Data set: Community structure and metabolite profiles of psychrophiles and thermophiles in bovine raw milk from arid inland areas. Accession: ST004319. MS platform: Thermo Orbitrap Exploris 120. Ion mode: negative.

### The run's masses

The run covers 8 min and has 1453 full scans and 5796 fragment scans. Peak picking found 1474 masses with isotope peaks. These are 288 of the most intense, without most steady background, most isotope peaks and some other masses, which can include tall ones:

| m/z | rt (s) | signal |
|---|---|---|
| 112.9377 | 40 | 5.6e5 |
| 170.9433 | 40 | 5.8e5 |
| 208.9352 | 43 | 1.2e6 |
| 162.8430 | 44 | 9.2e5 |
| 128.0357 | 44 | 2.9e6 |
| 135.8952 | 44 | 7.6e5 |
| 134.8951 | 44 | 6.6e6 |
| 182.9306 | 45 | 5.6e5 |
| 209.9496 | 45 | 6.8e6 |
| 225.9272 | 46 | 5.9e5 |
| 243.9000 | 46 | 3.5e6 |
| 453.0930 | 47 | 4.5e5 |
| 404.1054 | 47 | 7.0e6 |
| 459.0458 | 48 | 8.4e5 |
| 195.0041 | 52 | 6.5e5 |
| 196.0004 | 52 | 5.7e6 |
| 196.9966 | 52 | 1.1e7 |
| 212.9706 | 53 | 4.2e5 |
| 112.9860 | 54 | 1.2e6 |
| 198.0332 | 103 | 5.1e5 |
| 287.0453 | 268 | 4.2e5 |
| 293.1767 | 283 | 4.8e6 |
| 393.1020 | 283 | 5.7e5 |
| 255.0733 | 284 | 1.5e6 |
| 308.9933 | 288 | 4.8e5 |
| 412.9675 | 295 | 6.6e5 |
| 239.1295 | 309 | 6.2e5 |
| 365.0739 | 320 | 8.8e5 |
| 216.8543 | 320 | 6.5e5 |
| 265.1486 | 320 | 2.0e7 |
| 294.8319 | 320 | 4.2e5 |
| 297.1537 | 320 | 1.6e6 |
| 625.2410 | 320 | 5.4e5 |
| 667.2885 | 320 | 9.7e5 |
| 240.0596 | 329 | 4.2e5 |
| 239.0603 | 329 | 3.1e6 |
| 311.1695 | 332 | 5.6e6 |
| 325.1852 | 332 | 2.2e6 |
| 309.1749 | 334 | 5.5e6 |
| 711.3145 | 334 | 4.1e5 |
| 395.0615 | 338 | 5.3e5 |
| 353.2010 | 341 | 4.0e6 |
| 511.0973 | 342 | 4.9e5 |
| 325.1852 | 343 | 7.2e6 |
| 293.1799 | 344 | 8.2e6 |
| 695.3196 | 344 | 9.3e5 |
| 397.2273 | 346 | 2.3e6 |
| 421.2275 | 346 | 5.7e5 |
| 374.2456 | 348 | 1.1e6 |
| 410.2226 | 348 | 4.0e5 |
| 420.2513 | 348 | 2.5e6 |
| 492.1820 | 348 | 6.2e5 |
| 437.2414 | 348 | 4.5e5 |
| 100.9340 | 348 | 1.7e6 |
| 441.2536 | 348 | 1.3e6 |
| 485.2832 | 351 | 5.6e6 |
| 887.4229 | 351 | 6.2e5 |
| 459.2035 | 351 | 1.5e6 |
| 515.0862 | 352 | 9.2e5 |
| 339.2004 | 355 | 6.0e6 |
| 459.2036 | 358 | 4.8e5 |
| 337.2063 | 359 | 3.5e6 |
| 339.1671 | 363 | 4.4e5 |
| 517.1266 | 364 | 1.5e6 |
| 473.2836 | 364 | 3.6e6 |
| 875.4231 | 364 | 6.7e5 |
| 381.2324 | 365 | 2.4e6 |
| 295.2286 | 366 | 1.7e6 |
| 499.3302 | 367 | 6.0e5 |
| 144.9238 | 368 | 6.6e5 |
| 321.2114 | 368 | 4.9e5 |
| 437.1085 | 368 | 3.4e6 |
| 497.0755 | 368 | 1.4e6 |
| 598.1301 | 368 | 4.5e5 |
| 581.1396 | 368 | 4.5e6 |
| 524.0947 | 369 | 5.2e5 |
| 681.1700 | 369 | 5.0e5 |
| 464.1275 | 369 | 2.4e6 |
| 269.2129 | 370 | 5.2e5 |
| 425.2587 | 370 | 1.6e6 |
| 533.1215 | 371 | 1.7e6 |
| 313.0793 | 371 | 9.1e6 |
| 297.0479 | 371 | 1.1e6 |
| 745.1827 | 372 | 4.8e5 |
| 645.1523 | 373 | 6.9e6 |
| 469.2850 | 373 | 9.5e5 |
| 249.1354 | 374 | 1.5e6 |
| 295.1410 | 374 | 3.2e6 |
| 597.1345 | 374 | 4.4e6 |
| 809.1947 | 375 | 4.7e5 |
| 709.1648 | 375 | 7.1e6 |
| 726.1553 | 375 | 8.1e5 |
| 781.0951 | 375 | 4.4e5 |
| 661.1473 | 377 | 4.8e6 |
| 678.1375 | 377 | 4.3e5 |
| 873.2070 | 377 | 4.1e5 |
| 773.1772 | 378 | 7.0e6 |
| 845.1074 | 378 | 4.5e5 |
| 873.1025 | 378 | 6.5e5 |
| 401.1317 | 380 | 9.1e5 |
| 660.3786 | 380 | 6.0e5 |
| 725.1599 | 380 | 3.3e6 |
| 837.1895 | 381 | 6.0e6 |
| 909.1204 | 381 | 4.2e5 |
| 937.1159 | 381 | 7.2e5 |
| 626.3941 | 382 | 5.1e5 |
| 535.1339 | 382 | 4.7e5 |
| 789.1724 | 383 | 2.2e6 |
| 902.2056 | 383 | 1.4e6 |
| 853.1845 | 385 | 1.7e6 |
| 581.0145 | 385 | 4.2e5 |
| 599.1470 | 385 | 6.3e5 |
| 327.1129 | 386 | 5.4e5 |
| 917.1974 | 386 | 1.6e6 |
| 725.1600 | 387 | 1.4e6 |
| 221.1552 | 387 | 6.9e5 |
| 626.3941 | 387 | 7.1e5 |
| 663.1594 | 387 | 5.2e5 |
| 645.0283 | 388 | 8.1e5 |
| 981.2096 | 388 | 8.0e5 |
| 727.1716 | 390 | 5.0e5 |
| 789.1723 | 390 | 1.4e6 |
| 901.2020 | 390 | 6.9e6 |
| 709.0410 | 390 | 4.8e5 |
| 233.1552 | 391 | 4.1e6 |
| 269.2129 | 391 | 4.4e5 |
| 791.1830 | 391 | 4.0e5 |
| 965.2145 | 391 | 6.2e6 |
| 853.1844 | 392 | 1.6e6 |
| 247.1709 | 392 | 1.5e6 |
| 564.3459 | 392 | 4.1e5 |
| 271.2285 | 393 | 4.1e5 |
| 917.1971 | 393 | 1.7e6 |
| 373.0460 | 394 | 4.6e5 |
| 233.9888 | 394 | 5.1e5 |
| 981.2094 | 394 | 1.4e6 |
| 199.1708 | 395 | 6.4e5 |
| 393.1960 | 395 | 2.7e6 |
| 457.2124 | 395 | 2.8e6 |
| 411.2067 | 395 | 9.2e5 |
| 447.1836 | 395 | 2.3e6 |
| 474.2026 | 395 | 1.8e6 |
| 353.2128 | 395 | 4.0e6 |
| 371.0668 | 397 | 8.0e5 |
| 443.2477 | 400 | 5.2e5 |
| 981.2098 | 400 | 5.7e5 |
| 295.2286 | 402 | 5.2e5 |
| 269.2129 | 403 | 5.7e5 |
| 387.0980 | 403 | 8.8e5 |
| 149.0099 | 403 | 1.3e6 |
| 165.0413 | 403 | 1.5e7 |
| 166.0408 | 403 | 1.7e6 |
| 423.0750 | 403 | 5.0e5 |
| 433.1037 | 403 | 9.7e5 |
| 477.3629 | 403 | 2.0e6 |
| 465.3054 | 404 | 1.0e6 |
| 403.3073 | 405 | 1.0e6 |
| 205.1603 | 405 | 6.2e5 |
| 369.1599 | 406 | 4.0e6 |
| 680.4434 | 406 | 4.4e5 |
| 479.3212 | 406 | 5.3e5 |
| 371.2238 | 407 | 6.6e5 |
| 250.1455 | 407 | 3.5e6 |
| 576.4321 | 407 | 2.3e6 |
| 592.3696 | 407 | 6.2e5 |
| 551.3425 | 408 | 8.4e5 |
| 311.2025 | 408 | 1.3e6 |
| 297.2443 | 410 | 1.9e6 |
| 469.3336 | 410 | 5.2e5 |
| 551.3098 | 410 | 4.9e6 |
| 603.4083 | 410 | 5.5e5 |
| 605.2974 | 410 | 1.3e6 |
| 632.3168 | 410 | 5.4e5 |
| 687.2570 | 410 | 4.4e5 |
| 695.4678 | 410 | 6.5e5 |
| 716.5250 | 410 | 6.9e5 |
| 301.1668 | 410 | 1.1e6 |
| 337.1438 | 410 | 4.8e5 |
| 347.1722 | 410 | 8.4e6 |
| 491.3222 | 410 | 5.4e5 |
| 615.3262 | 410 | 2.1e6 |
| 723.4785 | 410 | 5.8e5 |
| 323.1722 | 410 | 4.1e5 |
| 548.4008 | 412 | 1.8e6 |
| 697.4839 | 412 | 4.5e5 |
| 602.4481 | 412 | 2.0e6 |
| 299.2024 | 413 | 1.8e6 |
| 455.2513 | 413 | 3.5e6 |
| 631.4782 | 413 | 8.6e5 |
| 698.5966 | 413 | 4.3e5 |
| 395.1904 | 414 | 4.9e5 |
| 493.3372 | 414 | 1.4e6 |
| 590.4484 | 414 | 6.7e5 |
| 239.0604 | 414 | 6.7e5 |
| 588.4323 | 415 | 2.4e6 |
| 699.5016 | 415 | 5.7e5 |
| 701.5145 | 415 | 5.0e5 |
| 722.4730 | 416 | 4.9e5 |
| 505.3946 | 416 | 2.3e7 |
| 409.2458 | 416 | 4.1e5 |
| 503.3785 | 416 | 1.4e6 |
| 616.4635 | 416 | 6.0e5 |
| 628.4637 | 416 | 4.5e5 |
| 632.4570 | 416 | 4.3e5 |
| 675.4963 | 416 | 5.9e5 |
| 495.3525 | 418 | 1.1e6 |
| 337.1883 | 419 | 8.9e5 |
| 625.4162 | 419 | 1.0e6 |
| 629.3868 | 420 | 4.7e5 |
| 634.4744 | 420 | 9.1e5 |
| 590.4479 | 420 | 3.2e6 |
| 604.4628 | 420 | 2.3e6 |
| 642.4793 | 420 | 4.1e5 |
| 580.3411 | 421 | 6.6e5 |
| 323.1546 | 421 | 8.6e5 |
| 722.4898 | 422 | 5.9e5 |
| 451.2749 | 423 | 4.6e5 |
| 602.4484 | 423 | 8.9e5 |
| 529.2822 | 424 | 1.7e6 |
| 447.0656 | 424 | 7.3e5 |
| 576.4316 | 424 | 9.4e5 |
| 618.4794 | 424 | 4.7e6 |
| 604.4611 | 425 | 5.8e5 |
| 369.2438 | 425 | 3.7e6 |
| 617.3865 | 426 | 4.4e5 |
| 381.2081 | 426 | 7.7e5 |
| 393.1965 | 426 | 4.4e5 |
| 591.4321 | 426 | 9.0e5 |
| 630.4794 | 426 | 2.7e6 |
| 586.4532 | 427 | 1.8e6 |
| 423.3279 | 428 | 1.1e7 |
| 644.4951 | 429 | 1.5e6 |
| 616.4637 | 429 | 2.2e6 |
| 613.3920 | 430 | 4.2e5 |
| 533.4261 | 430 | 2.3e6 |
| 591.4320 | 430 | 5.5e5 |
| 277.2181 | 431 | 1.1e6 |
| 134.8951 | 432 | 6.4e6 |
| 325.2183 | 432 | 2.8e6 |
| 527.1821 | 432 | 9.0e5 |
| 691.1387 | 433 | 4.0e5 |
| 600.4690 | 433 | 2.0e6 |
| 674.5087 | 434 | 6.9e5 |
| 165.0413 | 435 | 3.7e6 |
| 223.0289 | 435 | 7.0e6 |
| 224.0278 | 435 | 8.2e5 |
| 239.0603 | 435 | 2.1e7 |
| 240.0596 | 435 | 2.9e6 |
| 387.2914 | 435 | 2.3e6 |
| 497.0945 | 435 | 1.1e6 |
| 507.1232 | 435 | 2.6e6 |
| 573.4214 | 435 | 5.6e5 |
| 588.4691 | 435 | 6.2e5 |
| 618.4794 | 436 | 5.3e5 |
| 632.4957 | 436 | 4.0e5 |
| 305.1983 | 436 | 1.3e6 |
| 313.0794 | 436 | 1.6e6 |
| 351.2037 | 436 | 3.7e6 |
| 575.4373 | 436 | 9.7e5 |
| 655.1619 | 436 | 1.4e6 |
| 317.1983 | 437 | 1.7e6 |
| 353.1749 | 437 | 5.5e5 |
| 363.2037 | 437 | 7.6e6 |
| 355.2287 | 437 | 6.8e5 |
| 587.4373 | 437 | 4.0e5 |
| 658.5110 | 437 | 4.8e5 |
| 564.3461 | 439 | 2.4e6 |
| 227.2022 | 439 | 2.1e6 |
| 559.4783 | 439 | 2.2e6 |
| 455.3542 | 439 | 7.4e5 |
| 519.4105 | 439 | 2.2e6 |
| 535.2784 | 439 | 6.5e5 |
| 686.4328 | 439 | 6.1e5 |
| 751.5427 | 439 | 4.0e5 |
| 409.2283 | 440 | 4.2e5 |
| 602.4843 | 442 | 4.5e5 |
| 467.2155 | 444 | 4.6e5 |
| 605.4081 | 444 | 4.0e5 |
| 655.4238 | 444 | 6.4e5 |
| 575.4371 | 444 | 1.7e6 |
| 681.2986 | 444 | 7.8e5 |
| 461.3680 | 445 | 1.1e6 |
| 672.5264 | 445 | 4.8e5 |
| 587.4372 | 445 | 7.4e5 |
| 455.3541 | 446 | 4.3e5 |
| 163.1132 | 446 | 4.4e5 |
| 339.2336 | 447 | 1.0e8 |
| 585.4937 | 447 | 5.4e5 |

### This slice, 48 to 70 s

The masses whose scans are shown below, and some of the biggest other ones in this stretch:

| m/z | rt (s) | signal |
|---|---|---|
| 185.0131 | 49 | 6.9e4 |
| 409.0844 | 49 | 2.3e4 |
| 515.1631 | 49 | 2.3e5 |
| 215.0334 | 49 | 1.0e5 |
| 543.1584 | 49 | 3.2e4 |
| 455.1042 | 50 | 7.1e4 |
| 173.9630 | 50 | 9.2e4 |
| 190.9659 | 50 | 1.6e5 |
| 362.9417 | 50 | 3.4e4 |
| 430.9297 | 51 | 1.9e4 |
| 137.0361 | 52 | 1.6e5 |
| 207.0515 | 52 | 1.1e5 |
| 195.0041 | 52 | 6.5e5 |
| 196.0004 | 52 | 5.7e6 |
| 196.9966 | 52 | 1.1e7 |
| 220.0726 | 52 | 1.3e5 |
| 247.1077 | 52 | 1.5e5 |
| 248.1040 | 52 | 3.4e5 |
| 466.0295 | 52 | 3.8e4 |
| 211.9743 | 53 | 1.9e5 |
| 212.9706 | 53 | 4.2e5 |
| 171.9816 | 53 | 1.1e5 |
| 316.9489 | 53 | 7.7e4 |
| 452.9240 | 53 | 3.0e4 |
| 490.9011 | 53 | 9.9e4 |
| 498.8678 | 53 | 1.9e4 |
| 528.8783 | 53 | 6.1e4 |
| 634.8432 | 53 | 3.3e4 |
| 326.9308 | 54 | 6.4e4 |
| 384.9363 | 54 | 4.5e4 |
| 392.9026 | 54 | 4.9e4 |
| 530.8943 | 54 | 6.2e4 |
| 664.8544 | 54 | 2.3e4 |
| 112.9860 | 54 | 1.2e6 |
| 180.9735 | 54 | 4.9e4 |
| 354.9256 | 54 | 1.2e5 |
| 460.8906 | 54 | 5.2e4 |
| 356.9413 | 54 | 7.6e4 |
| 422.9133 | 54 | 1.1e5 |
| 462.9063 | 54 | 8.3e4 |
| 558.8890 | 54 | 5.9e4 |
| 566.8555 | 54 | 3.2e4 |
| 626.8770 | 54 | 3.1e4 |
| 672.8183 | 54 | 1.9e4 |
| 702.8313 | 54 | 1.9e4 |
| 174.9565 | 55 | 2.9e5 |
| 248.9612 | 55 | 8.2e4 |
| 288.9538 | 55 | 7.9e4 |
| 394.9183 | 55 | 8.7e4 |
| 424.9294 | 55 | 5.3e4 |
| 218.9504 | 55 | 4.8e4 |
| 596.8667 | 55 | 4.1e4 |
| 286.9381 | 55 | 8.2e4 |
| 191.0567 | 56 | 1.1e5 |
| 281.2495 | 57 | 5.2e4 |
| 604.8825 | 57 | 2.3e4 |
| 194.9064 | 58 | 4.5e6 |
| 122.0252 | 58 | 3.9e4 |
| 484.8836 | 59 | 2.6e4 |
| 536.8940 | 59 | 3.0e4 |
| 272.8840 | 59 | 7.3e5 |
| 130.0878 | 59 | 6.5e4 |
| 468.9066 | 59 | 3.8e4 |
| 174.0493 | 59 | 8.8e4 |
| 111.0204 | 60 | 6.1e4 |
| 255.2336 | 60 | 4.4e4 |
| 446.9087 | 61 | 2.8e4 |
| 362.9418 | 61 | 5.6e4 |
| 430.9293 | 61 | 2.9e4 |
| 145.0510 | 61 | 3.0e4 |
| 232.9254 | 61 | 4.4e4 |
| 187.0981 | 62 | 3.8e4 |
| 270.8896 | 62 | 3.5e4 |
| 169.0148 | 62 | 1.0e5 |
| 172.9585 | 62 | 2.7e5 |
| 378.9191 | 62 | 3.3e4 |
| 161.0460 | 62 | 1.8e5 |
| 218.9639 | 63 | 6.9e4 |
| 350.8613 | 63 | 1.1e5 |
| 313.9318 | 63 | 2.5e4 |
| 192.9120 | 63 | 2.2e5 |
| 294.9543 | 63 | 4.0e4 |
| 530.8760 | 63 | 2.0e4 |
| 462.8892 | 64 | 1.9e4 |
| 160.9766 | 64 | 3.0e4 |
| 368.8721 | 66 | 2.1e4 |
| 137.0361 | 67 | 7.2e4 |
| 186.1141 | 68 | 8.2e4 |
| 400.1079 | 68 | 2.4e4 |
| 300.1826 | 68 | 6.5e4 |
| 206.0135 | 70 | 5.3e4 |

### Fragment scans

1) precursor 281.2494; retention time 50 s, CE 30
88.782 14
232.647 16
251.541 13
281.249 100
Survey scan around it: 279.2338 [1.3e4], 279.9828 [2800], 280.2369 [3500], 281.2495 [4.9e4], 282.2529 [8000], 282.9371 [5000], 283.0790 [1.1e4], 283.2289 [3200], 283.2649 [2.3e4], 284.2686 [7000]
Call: Tentative composition C18H33O2-. A better scan would help confirm this.

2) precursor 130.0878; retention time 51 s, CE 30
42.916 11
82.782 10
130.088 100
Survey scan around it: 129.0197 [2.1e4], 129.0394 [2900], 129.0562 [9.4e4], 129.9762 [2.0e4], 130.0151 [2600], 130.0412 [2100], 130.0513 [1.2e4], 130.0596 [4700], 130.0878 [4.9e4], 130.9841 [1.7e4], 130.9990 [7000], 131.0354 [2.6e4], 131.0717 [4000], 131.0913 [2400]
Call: The ion is C6H12NO2-. A better scan would help confirm this.

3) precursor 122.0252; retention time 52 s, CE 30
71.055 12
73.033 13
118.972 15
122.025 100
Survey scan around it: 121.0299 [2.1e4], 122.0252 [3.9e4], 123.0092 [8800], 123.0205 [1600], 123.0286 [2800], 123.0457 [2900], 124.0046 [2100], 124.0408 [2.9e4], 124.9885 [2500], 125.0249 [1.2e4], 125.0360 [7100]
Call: Ion C6H4NO2-, likely [M-H]- of C6H5NO2; structure open.

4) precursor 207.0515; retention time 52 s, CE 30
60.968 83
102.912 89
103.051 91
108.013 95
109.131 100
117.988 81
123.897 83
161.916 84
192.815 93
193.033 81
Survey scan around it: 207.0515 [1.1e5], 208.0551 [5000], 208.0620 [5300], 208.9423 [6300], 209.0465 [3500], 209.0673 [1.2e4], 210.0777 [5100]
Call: Tentative composition C7H11O7-. Much of the strong signal is not assigned to this ion.

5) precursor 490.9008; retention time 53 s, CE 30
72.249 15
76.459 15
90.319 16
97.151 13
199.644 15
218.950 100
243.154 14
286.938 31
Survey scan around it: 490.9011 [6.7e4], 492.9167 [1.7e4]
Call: Likely inorganic or metal-containing ion. A better scan would help confirm this. (p = 0.78)

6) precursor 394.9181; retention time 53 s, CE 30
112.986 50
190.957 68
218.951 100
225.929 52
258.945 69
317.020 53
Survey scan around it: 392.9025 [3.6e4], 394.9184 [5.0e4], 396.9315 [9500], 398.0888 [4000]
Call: Likely inorganic or metal-containing ion. (p = 0.80)

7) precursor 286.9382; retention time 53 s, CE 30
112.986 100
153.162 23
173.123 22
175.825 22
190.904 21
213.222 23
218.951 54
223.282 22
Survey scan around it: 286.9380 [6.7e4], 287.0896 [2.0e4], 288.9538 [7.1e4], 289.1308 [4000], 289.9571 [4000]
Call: Likely inorganic or metal-containing ion. A better scan would help confirm this. (p = 0.78)

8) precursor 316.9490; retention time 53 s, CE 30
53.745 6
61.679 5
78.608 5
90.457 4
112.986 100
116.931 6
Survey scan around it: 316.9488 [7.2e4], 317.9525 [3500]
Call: Probably not a sample metabolite as such: salt cluster ion, C5H5O10Na4-. A better scan would help confirm this. (p = 0.89)

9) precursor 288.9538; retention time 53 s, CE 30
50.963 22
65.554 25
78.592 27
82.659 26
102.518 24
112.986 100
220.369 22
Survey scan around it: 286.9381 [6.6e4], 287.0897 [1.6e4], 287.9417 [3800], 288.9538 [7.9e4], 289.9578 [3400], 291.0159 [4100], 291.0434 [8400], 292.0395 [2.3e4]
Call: Probably not a sample metabolite as such: salt cluster ion, C4H5O9Na4-. A better scan would help confirm this. (p = 0.95)

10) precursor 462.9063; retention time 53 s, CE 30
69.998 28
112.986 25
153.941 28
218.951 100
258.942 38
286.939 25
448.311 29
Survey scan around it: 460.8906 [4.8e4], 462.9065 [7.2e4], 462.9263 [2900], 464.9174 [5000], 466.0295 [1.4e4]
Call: Likely inorganic or metal-containing ion. (p = 0.80)

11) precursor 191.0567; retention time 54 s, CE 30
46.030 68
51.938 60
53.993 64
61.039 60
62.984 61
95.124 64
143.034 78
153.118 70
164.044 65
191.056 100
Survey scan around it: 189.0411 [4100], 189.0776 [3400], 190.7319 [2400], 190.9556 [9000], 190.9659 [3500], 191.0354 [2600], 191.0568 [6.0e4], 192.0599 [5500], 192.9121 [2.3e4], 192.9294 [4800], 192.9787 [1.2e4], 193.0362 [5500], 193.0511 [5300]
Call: The ion is C7H11O6-. A better scan would help confirm this. Much of the strong signal is not assigned to this ion.

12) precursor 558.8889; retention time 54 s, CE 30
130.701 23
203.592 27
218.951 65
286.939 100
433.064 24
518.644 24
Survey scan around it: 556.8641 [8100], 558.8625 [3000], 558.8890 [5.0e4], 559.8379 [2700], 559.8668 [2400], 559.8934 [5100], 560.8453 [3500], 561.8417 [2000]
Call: Likely inorganic or metal-containing ion. A better scan would help confirm this. (p = 0.78)

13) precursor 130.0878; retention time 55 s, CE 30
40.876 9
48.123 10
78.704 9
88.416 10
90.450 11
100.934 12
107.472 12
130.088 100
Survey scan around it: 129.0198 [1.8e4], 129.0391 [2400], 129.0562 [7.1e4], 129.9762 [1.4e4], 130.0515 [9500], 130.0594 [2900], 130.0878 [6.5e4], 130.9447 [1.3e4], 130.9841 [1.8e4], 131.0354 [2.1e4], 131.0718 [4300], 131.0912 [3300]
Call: The ion is C6H12NO2-. A better scan would help confirm this.

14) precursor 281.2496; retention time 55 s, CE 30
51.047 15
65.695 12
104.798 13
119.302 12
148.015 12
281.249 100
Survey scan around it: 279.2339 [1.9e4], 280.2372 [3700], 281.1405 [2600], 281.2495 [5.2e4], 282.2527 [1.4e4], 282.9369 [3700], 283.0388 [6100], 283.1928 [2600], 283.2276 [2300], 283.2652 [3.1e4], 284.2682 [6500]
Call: The ion is C18H33O2-. A better scan would help confirm this.

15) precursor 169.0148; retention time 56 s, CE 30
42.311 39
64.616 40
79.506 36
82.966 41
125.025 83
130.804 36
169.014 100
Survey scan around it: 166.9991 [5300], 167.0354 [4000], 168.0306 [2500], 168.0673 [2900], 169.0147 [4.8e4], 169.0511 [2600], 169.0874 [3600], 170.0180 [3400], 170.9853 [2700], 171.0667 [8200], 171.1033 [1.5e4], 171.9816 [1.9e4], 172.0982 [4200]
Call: The ion is C7H5O5-. A better scan would help confirm this. Much of the strong signal is not assigned to this ion.

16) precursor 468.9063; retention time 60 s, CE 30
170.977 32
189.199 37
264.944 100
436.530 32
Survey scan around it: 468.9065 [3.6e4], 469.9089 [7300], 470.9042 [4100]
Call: Likely inorganic or metal-containing ion. (p = 0.65)

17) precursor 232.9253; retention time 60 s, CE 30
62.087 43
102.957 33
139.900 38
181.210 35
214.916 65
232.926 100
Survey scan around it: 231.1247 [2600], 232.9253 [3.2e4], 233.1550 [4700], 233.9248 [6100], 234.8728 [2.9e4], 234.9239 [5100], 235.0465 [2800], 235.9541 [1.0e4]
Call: Likely inorganic or metal-containing ion. (p = 0.65)

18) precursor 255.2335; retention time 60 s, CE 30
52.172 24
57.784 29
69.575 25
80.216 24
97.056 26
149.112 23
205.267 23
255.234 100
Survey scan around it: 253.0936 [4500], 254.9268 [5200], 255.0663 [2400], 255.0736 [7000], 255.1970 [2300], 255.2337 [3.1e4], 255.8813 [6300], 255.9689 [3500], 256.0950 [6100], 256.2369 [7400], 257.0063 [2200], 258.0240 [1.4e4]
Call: The ion is C16H31O2-. A better scan would help confirm this. Much of the strong signal is not assigned to this ion.

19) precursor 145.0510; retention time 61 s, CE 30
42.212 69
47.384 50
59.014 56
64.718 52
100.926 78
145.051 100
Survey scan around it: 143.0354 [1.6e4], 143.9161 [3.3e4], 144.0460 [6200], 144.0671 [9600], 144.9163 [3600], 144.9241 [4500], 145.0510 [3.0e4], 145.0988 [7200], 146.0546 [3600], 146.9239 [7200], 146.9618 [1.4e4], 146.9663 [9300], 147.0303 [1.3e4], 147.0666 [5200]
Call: The ion is C6H9O4-. A better scan would help confirm this. Much of the strong signal is not assigned to this ion.

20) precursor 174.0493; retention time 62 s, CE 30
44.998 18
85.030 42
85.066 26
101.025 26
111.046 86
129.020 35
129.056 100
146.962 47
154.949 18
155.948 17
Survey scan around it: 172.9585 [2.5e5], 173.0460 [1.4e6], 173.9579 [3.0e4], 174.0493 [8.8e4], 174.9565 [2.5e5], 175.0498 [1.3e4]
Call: Ion C7H9O5-, likely [M-H]- of C7H10O5; structure open. What was isolated is the M+1 isotope of that ion. (p = 0.92)

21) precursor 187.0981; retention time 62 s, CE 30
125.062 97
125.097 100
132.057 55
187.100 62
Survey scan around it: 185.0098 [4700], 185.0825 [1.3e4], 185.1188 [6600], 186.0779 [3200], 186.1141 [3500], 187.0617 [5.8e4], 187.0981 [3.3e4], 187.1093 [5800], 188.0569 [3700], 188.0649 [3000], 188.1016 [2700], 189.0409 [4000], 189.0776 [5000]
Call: Ion C9H15O4-, likely [M-H]- of C9H16O4; structure open. (p = 0.83) The spectrum may be mixed.
Assigned peaks:
- 187.100 C9H15O4- precursor
- 125.097 C8H13O- (CH2O3 lost)
- 125.062 C7H9O2- (C2H6O2 lost)
Candidates for C9H16O4 [M-H]-, with the chance of each:
- Azelaic acid, O=C(O)CCCCCCCC(=O)O, p=34%
- other, p=66%

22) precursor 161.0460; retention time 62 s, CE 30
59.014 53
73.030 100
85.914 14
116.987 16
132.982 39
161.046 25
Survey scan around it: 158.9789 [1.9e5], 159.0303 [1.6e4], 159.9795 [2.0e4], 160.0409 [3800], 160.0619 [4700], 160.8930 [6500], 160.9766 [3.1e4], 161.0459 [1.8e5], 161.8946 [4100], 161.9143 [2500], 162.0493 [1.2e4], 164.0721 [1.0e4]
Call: Ion C6H9O5-, likely [M-H]- of C6H10O5; structure open. (p = 0.88).
Assigned peaks:
- 161.046 C6H9O5- precursor
- 73.030 C3H5O2- (C3H4O3 lost)
- 59.014 C2H3O2- (C4H6O3 lost)
Candidates for C6H10O5 [M-H]-, with the chance of each:
- 2,3,5-trihydroxy-6-methyloxan-4-one, CC1OC(O)C(O)C(=O)C1O (in silico), p=7%
- 2,3,4-trihydroxy-5-oxohexanal, CC(=O)C(O)C(O)C(O)C=O (in silico), p=3%
- other, p=90%

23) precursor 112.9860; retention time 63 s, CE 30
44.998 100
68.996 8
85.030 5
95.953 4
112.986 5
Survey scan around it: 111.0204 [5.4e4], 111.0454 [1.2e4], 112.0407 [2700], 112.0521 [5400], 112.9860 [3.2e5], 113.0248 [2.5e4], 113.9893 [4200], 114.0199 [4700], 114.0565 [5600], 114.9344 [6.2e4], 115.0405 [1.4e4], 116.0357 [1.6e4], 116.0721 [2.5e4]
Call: The ion is C2F3O2-. Much of the strong signal is not assigned to this ion.

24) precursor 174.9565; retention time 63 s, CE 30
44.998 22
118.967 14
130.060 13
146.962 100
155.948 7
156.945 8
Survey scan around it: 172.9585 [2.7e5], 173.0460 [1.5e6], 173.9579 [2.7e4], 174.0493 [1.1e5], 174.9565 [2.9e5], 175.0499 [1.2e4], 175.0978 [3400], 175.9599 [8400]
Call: Likely inorganic or metal-containing ion. A better scan would help confirm this. (p = 0.78)

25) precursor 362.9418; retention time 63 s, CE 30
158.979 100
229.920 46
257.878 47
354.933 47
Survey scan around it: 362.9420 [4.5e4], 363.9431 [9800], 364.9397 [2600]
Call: Likely inorganic or metal-containing ion. (p = 0.65)

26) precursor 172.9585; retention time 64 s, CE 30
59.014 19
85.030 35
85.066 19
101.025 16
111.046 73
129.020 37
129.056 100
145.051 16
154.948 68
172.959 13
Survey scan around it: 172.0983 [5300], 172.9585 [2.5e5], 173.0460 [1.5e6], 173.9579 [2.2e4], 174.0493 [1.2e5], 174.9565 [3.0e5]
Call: Neutral losses: H2O to 154.948. The spectrum may be mixed.

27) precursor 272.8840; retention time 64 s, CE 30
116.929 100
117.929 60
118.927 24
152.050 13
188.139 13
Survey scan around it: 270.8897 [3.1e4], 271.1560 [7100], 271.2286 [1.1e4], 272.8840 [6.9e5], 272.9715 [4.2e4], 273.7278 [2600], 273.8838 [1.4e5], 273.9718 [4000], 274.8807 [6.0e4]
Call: Likely inorganic or metal-containing ion. (p = 0.65)

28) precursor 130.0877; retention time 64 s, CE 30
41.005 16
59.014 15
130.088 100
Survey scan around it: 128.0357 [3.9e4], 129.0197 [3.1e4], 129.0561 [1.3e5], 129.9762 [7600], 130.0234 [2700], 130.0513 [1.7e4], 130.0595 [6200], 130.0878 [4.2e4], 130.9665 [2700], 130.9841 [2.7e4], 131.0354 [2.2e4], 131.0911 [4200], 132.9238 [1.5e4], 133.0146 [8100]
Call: The ion is C6H12NO2-. A better scan would help confirm this.

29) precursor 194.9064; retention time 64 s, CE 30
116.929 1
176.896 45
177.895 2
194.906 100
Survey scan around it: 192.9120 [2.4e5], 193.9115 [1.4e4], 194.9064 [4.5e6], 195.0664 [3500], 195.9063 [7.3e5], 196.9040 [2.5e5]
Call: Likely inorganic or metal-containing ion. (p = 0.80)

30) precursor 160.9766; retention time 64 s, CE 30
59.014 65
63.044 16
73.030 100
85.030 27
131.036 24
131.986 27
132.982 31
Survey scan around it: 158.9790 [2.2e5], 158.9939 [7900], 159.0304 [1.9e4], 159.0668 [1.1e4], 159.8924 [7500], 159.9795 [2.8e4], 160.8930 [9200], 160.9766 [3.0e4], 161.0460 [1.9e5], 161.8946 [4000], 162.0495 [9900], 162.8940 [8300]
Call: Neutral losses: CO to 132.982. The spectrum may be mixed.

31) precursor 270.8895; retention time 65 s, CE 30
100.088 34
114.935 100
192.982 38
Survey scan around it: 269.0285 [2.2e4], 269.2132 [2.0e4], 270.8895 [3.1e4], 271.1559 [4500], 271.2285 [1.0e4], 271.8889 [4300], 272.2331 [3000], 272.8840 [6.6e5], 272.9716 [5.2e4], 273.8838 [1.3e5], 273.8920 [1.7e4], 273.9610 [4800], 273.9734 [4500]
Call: Likely inorganic or metal-containing ion. A better scan would help confirm this. (p = 0.78)

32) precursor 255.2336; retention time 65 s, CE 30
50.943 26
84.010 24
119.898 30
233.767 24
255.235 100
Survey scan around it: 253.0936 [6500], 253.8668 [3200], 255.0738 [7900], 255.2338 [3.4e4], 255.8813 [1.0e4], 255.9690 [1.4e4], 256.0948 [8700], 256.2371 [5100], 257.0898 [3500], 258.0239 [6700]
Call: The ion is C16H31O2-. Much of the strong signal is not assigned to this ion.

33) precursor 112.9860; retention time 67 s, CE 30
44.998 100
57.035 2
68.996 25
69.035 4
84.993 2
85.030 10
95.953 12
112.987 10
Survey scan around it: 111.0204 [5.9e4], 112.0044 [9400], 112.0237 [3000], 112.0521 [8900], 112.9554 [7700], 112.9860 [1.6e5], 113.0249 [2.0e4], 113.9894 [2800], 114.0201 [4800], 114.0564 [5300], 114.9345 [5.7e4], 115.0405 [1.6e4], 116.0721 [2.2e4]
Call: The ion is C2F3O2-. Much of the strong signal is not assigned to this ion.

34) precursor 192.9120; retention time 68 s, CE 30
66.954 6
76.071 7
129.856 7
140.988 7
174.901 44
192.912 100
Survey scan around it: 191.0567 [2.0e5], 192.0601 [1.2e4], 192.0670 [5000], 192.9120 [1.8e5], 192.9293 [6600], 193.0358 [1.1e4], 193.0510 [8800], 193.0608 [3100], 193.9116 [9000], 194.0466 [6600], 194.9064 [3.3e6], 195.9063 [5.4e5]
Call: Likely inorganic or metal-containing ion. (p = 0.65)

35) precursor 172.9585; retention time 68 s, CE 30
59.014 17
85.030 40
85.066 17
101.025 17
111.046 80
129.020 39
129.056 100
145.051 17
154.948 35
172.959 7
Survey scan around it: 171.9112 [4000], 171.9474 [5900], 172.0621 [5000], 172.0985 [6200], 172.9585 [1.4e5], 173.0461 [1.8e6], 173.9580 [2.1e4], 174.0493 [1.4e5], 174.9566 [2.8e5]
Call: Neutral losses: H2O to 154.948. The spectrum may be mixed.

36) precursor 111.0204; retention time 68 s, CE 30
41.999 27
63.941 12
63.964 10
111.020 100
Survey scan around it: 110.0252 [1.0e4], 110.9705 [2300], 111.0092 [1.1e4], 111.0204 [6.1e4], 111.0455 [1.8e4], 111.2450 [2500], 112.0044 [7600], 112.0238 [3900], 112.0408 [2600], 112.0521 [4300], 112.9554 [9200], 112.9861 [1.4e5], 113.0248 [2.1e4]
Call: Ion C4H3N2O2-, likely [M-H]- of C4H4N2O2; structure open. (p = 0.84).
Assigned peaks:
- 111.020 C4H3N2O2- precursor
- 41.999 CNO- (C3H3NO lost)
Candidates for C4H4N2O2 [M-H]-, with the chance of each:
- Uracil, O=c1cc[nH]c(=O)[nH]1, p=43%
- 4-methylidenepyrazolidine-3,5-dione, C=C1C(=O)NNC1=O, p=6%
- other, p=51%

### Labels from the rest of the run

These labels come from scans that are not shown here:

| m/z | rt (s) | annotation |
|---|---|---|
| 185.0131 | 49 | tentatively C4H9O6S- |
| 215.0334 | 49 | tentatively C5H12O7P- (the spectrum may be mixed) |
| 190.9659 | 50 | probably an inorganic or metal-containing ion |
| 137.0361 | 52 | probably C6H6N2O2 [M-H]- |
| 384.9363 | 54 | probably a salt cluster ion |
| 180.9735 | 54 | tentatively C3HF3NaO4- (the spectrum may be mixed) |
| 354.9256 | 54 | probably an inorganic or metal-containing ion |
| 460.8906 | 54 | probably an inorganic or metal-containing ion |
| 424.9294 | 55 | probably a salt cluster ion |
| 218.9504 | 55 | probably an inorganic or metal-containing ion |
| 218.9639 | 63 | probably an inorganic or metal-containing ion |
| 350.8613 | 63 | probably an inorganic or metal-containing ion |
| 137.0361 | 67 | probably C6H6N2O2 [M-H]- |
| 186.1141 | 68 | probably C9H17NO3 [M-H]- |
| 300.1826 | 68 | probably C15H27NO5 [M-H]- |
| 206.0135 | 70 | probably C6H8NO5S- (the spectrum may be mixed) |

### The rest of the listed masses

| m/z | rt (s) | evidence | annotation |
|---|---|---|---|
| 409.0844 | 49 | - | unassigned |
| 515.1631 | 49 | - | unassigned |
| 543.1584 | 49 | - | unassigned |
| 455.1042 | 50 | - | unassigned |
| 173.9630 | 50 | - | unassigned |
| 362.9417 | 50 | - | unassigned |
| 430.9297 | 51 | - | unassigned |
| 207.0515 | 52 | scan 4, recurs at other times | tentatively C7H11O7- (the spectrum may be mixed) (perhaps background, or a peak's tail) |
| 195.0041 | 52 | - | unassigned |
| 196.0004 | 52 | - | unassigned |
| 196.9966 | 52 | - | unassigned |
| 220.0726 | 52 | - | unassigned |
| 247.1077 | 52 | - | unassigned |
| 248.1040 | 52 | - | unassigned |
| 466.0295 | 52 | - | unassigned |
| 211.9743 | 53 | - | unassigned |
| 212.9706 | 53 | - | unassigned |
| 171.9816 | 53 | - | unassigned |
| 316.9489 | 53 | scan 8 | probably a salt cluster ion |
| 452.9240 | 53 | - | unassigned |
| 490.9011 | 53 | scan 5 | probably an inorganic or metal-containing ion |
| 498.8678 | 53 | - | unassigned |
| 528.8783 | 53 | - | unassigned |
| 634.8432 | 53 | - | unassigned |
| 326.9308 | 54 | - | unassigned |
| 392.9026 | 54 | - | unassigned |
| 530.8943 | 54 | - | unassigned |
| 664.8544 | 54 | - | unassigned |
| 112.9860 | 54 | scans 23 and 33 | probably C2F3O2- (the spectrum may be mixed) |
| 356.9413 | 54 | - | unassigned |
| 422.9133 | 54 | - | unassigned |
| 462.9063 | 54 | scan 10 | probably an inorganic or metal-containing ion |
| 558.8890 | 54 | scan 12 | probably an inorganic or metal-containing ion |
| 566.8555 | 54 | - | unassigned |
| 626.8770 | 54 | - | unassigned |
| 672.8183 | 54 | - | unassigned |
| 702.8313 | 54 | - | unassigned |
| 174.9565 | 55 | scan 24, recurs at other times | probably an inorganic or metal-containing ion (perhaps background, or a peak's tail) |
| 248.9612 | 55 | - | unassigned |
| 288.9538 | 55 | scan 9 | probably a salt cluster ion |
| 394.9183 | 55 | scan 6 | probably an inorganic or metal-containing ion |
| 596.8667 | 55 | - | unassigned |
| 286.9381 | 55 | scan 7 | probably an inorganic or metal-containing ion |
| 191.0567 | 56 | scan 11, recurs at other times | probably C7H11O6- (the spectrum may be mixed) (perhaps background, or a peak's tail) |
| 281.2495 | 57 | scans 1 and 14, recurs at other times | tentatively C18H33O2- (perhaps background, or a peak's tail) |
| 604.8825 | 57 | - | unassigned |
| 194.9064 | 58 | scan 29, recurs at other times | probably an inorganic or metal-containing ion (perhaps background, or a peak's tail) |
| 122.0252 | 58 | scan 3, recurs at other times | probably C6H5NO2 [M-H]- (perhaps background, or a peak's tail) |
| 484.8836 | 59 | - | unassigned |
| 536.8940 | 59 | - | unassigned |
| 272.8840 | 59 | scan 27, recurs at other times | probably an inorganic or metal-containing ion (perhaps background, or a peak's tail) |
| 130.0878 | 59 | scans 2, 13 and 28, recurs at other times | probably C6H12NO2- (perhaps background, or a peak's tail) |
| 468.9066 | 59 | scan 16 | probably an inorganic or metal-containing ion |
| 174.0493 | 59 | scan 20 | perhaps an isotope peak of C7H9O5- |
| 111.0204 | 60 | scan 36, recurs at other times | probably C4H4N2O2 [M-H]- (perhaps background, or a peak's tail) |
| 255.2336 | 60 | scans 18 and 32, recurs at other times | probably C16H31O2- (the spectrum may be mixed) (perhaps background, or a peak's tail) |
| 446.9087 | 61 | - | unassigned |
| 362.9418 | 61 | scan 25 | probably an inorganic or metal-containing ion |
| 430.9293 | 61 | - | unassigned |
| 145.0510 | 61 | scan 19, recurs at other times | probably C6H9O4- (the spectrum may be mixed) (perhaps background, or a peak's tail) |
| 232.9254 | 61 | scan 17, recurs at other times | probably an inorganic or metal-containing ion (perhaps background, or a peak's tail) |
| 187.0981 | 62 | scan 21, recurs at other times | probably C9H16O4 [M-H]- (the spectrum may be mixed) (perhaps background, or a peak's tail) |
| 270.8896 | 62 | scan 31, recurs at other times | probably an inorganic or metal-containing ion (perhaps background, or a peak's tail) |
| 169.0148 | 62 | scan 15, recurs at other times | probably C7H5O5- (the spectrum may be mixed) (perhaps background, or a peak's tail) |
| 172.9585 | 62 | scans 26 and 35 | unassigned |
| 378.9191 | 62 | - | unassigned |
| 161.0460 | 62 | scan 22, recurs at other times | probably C6H10O5 [M-H]- (perhaps background, or a peak's tail) |
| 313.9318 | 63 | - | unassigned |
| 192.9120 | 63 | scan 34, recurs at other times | probably an inorganic or metal-containing ion (perhaps background, or a peak's tail) |
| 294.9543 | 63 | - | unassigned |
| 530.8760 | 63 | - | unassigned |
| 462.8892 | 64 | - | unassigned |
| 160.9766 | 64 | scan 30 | unassigned |
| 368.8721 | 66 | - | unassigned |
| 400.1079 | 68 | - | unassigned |